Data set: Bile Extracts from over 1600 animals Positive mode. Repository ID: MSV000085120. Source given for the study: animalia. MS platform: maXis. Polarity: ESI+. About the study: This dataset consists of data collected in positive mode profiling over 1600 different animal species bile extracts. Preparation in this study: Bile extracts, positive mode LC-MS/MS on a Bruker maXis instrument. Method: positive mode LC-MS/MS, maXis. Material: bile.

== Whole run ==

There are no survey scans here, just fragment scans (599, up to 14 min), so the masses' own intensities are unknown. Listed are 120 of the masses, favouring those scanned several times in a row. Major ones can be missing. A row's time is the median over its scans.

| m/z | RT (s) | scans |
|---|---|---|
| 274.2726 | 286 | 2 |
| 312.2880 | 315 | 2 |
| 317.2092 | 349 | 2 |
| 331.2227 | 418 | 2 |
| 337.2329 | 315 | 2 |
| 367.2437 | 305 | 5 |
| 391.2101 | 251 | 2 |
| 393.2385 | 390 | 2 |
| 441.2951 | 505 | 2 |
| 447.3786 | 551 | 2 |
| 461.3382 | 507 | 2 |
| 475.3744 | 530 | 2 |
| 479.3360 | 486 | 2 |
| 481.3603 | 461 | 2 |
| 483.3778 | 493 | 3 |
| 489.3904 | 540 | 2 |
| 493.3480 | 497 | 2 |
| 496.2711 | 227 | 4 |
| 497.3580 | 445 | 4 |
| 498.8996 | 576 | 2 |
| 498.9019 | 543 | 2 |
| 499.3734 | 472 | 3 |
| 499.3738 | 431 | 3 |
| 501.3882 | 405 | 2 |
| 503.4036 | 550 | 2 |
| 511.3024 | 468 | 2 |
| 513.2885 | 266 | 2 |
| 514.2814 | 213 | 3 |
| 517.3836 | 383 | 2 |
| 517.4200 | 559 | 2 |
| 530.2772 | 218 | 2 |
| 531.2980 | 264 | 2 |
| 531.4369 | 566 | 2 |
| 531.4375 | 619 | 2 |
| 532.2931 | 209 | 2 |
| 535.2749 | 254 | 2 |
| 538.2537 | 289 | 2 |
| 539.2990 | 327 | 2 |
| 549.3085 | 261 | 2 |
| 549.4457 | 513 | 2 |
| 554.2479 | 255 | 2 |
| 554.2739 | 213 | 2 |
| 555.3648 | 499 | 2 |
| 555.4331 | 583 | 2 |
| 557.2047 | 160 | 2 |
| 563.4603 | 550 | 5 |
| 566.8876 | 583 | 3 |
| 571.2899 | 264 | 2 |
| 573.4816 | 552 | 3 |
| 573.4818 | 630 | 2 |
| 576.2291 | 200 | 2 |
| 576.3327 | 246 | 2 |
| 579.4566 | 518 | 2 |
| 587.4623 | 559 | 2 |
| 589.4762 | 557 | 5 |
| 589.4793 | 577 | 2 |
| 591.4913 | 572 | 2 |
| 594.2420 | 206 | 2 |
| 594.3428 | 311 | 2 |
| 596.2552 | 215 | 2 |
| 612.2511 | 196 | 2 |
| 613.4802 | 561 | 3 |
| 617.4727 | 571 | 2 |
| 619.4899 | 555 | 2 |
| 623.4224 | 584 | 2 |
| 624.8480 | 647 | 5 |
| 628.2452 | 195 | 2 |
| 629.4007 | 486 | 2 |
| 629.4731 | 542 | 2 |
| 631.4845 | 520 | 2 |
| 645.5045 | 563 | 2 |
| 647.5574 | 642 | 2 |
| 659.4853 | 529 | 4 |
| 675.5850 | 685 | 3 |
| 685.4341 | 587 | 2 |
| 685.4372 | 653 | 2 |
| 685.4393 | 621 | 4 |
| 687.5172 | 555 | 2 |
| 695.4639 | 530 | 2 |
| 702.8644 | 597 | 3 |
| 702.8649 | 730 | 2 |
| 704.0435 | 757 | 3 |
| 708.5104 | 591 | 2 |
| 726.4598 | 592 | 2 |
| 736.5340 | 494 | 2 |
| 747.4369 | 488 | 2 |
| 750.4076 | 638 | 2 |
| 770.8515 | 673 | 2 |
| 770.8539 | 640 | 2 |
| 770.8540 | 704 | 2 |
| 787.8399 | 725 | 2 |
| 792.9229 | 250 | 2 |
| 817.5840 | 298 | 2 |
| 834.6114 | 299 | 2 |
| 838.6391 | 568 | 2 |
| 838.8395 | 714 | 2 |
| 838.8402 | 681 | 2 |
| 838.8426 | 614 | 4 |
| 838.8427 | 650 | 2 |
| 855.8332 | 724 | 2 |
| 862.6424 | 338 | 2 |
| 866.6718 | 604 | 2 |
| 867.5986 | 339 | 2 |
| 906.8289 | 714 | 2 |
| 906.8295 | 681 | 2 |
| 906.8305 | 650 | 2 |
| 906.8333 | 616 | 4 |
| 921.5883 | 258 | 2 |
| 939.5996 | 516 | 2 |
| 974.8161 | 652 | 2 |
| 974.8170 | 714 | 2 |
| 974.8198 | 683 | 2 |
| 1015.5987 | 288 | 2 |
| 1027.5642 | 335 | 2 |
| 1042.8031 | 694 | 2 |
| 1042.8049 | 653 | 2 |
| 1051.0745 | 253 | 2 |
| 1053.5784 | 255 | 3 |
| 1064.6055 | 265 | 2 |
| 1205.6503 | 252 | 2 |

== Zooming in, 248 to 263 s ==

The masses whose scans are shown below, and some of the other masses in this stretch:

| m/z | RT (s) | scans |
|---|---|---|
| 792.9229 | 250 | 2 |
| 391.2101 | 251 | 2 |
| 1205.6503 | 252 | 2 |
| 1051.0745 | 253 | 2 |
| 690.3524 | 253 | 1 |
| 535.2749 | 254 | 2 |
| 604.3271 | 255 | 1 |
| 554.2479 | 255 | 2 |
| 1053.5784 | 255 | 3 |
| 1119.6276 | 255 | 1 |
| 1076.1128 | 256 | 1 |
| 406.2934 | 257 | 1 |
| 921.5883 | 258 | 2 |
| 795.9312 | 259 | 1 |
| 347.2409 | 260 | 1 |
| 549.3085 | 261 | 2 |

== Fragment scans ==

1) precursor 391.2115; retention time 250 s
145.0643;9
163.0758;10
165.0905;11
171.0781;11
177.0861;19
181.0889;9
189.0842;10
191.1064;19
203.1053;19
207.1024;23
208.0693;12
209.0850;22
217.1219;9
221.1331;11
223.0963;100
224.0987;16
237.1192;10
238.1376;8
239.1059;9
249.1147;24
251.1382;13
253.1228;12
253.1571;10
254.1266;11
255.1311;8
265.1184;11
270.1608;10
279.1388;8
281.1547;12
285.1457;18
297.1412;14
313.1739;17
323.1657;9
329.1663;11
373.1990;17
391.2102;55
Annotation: Best ion formula, uncertain: C22H31O6+. Estimated probability 0.84.
Chance of each structure for C22H30O6 [M+H]+: 0.47 Neoquassin, COC1=CC(C)C2CC3OC(O)CC4C(C)=C(OC)C(=O)C(C2(C)C1=O)C34C | 0.53 none of these
Peak formulas, by exact mass: 391.2102 C22H31O6+ (precursor) | 373.1990 C22H29O5+ (H2O lost) | 323.1657 C21H23O3+ | 285.1457 C18H21O3+ | 281.1547 C19H21O2+ | 279.1388 C19H19O2+ | 253.1571 C18H21O+ | 249.1147 C14H17O4+ | 223.0963 C12H15O4+ | 217.1219 C14H17O2+ | 207.1024 C12H15O3+ | 203.1053 C13H15O2+ | 191.1064 C12H15O2+ | 165.0905 C10H13O2+ | 163.0758 C10H11O2+ | 145.0643 C10H9O+

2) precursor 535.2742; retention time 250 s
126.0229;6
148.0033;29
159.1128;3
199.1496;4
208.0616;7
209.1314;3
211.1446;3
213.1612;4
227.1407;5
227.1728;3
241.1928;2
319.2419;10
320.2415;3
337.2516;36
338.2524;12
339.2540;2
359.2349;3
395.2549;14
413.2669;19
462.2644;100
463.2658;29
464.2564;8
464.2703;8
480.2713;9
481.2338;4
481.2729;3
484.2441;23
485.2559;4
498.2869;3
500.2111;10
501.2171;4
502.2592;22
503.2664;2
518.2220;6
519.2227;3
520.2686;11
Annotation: Best ion formula, uncertain: C27H44NaO7S+. Another ion of the same compound would help confirm this. Estimated probability 0.52.

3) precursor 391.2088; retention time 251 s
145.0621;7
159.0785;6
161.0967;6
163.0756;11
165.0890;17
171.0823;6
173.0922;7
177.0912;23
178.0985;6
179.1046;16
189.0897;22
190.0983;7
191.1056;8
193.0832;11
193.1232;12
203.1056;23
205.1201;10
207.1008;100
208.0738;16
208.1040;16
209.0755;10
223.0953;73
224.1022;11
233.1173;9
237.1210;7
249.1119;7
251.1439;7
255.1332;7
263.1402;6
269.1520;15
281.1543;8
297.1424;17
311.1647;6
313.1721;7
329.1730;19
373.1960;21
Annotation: Best ion formula, uncertain: C22H31O6+. A better scan would help confirm this. Estimated probability 0.83.
Peak formulas, by exact mass: 373.1960 C22H29O5+ (H2O lost) | 329.1730 C20H25O4+ (C2H6O2 lost) | 311.1647 C20H23O3+ | 281.1543 C19H21O2+ | 269.1520 C18H21O2+ | 263.1402 C19H19O+ | 249.1119 C14H17O4+ | 233.1173 C14H17O3+ | 223.0953 C12H15O4+ | 207.1008 C12H15O3+ | 205.1201 C13H17O2+ | 203.1056 C13H15O2+ | 193.1232 C12H17O2+ | 191.1056 C12H15O2+ | 189.0897 C12H13O2+ | 179.1046 C11H15O2+ | 177.0912 C11H13O2+ | 165.0890 C10H13O2+ | 163.0756 C10H11O2+ | 161.0967 C11H13O+ | 159.0785 C11H11O+

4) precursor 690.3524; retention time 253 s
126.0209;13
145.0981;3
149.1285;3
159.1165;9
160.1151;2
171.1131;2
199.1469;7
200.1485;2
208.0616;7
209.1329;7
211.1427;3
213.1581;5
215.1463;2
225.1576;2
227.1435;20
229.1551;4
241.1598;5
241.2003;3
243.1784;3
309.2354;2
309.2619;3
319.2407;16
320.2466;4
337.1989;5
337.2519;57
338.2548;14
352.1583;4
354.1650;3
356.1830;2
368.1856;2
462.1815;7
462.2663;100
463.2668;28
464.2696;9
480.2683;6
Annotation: Best ion formula, uncertain: C33H56NO12S+. Estimated probability 0.60.
Chance of each structure for C33H55NO12S [M+H]+: 0.17 CC(CCC(=O)NCCS(=O)(=O)O)C1CCC2C3C(O)CC4CC(OC5CC(C(=O)O)C(O)C(O)C5O)CCC4(C)C3CC(O)C12C | 0.83 none of these
Peak formulas, by exact mass: 462.1815 C20H32NO9S+ | 319.2407 C24H31+ | 209.1329 C16H17+ | 199.1469 C15H19+ | 159.1165 C12H15+ | 126.0209 C2H8NO3S+

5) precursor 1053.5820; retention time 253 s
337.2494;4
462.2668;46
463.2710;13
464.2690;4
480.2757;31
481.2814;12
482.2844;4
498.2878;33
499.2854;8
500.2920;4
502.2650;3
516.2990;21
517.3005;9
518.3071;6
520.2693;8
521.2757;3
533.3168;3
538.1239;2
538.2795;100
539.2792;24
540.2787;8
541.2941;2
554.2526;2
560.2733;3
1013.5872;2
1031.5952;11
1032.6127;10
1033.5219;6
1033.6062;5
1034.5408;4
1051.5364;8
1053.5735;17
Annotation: Ion formula C52H90N2NaO14S2+; adduct and structure open.

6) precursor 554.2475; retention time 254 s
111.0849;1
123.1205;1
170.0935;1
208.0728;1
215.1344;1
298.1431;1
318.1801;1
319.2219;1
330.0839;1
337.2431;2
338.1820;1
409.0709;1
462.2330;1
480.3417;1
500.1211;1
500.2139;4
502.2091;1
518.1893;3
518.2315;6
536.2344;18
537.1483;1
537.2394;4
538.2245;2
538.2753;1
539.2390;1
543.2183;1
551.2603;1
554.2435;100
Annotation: Best ion formula, uncertain: C29H36N3O8+. A better scan would help confirm this. Estimated probability 0.75.
Peak formulas, by exact mass: 554.2435 C29H36N3O8+ (precursor) | 536.2344 C29H34N3O7+ (H2O lost) | 518.2315 C29H32N3O6+ (2 H2O lost) | 500.2139 C29H30N3O5+ (3 H2O lost) | 462.2330 C27H32N3O4+ (C2H4O4 lost) | 318.1801 C17H24N3O3+ | 298.1431 C18H20NO3+

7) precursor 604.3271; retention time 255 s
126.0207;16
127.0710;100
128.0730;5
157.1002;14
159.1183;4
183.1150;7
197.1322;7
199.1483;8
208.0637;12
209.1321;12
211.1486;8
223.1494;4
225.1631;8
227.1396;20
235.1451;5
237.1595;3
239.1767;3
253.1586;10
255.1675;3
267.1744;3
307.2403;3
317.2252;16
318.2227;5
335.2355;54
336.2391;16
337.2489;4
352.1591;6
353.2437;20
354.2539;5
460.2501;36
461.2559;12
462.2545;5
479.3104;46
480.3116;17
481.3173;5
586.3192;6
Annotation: Tentative formulas, best first: C31H51NNaO7S+ 0.27.

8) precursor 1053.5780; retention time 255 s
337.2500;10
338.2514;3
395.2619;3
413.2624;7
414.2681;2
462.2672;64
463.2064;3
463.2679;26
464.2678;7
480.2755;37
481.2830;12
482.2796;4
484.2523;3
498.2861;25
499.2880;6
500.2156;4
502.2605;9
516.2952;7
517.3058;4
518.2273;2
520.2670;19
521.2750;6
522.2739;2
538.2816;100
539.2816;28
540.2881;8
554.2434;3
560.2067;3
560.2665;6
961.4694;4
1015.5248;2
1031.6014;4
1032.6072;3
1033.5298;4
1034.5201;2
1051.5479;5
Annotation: Ion formula C52H90N2NaO14S2+; adduct and structure open. Estimated probability 1.00. Likely class: Steroids and steroid derivatives.

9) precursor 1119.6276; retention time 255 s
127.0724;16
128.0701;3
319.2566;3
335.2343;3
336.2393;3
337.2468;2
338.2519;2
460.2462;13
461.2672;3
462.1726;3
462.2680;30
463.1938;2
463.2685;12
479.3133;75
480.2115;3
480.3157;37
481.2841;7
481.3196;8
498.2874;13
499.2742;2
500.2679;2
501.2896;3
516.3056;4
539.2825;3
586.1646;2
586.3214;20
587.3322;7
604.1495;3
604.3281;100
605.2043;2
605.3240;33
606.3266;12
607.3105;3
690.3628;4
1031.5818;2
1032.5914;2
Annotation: Best ion formula, uncertain: C56H99N2O16S2+. Another ion of the same compound would help confirm this.

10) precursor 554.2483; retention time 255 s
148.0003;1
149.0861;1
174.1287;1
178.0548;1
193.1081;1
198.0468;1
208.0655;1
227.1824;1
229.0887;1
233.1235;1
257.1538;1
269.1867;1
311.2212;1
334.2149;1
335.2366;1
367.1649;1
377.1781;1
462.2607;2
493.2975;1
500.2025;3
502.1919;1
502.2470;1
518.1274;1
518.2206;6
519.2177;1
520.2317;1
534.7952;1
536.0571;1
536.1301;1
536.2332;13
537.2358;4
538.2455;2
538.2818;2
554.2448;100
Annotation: Best ion formula, uncertain: C29H36N3O8+. A better scan would help confirm this. Estimated probability 0.75.
Peak formulas, by exact mass: 554.2448 C29H36N3O8+ (precursor) | 536.2332 C29H34N3O7+ (H2O lost) | 519.2177 C29H31N2O7+ (H2O + NH3 lost) | 502.1919 C28H28N3O6+ | 500.2025 C25H30N3O8+ (C4H6 lost) | 335.2366 C24H31O+ | 257.1538 C17H21O2+ | 193.1081 C8H17O5+ | 174.1287 C12H16N+

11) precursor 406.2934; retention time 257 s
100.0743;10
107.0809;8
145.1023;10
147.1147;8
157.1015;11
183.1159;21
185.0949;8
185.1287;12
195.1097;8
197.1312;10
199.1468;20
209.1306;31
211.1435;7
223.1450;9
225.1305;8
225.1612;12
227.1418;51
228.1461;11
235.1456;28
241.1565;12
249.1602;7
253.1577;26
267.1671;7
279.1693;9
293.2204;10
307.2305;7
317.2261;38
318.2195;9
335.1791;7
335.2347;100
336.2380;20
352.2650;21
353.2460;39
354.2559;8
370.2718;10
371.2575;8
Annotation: Likely formula C24H39NO4 ([M+H]+, ion C24H40NO4+). Estimated probability 0.83. Likely class: Steroids and steroid derivatives.
Chance of each structure for C24H39NO4 [M+H]+: 0.15 CC(CCC(N)=O)C1CCC2C3C(=O)CC4CC(O)CCC4(C)C3CC(O)C12C (in silico) | 0.85 none of these
Peak formulas, by exact mass: 371.2575 C24H35O3+ (H2O + NH3 lost) | 370.2718 C24H36NO2+ (2 H2O lost) | 353.2460 C24H33O2+ (2 H2O + NH3 lost) | 352.2650 C24H34NO+ (3 H2O lost) | 335.2347 C24H31O+ | 318.2195 C23H28N+ | 317.2261 C24H29+ | 209.1306 C16H17+ | 199.1468 C15H19+ | 197.1312 C15H17+ | 185.0949 C13H13O+ | 183.1159 C14H15+ | 157.1015 C12H13+ | 147.1147 C11H15+ | 145.1023 C11H13+ | 100.0743 C5H10NO+

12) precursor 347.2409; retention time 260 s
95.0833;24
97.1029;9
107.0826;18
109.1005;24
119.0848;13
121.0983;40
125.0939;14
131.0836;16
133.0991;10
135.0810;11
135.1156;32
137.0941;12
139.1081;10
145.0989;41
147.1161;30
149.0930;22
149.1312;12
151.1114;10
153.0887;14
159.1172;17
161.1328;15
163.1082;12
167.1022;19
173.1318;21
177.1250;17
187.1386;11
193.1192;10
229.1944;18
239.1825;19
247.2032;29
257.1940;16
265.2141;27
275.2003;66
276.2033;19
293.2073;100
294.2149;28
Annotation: Likely formula C18H34O6 ([M+H]+, ion C18H35O6+). Estimated probability 0.95.
Peak formulas, by exact mass: 293.2073 C18H29O3+ (3 H2O lost) | 275.2003 C18H27O2+ | 265.2141 C17H29O2+ | 247.2032 C17H27O+ | 229.1944 C17H25+ | 177.1250 C12H17O+ | 173.1318 C13H17+ | 161.1328 C12H17+ | 159.1172 C12H15+ | 151.1114 C10H15O+ | 149.1312 C11H17+ | 147.1161 C11H15+ | 137.0941 C9H13O+ | 135.1156 C10H15+ | 135.0810 C9H11O+ | 133.0991 C10H13+ | 131.0836 C10H11+ | 119.0848 C9H11+ | 109.1005 C8H13+ | 97.1029 C7H13+

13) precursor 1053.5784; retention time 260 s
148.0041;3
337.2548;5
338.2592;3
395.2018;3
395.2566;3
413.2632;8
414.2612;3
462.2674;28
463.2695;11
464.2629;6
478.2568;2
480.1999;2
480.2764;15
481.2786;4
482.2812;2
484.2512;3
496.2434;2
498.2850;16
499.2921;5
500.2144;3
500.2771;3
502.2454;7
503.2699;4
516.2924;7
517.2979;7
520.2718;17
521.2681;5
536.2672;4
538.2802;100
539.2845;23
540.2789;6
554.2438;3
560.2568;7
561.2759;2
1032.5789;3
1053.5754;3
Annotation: Ion formula C52H90N2NaO14S2+; adduct and structure open. Some main peaks are unassigned, so the spectrum may be mixed.

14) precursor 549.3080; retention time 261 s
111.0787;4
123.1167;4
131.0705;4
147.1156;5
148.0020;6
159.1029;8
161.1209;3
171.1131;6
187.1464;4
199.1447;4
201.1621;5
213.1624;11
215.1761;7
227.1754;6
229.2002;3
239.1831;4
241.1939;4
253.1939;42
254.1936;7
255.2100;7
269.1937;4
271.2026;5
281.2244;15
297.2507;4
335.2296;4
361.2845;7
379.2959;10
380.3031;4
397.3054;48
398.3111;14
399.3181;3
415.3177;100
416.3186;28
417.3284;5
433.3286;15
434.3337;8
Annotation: Ion formula C27H49O9S+; adduct and structure open. A better scan would help confirm this. Some main peaks are unassigned, so the spectrum may be mixed.

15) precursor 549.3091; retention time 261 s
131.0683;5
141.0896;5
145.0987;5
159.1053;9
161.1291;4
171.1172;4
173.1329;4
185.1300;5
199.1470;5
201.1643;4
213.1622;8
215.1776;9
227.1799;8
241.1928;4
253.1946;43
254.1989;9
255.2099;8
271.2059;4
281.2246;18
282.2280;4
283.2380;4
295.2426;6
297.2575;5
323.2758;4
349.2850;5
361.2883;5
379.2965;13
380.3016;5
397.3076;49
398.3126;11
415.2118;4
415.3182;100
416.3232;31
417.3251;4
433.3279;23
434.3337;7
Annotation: Ion formula C27H49O9S+; adduct and structure open. A better scan would help confirm this. Some main peaks are unassigned, so the spectrum may be mixed.

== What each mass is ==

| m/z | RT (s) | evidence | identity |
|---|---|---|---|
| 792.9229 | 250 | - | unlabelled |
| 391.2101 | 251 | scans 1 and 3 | tentatively C22H31O6+ |
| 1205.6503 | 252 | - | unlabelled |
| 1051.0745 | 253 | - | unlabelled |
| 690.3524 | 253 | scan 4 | tentatively C33H56NO12S+ |
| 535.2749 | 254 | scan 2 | tentatively C27H44NaO7S+ |
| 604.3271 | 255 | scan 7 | unlabelled |
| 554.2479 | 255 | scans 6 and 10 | tentatively C29H36N3O8+ |
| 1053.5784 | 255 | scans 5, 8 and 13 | probably C52H90N2NaO14S2+ |
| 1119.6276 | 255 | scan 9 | tentatively C56H99N2O16S2+ |
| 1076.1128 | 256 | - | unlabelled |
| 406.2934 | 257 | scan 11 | probably C24H39NO4 [M+H]+ |
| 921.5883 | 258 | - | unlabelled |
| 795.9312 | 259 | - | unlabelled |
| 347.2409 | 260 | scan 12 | probably C18H34O6 [M+H]+ |
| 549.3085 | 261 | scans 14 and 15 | probably C27H49O9S+ (the spectrum may be mixed) |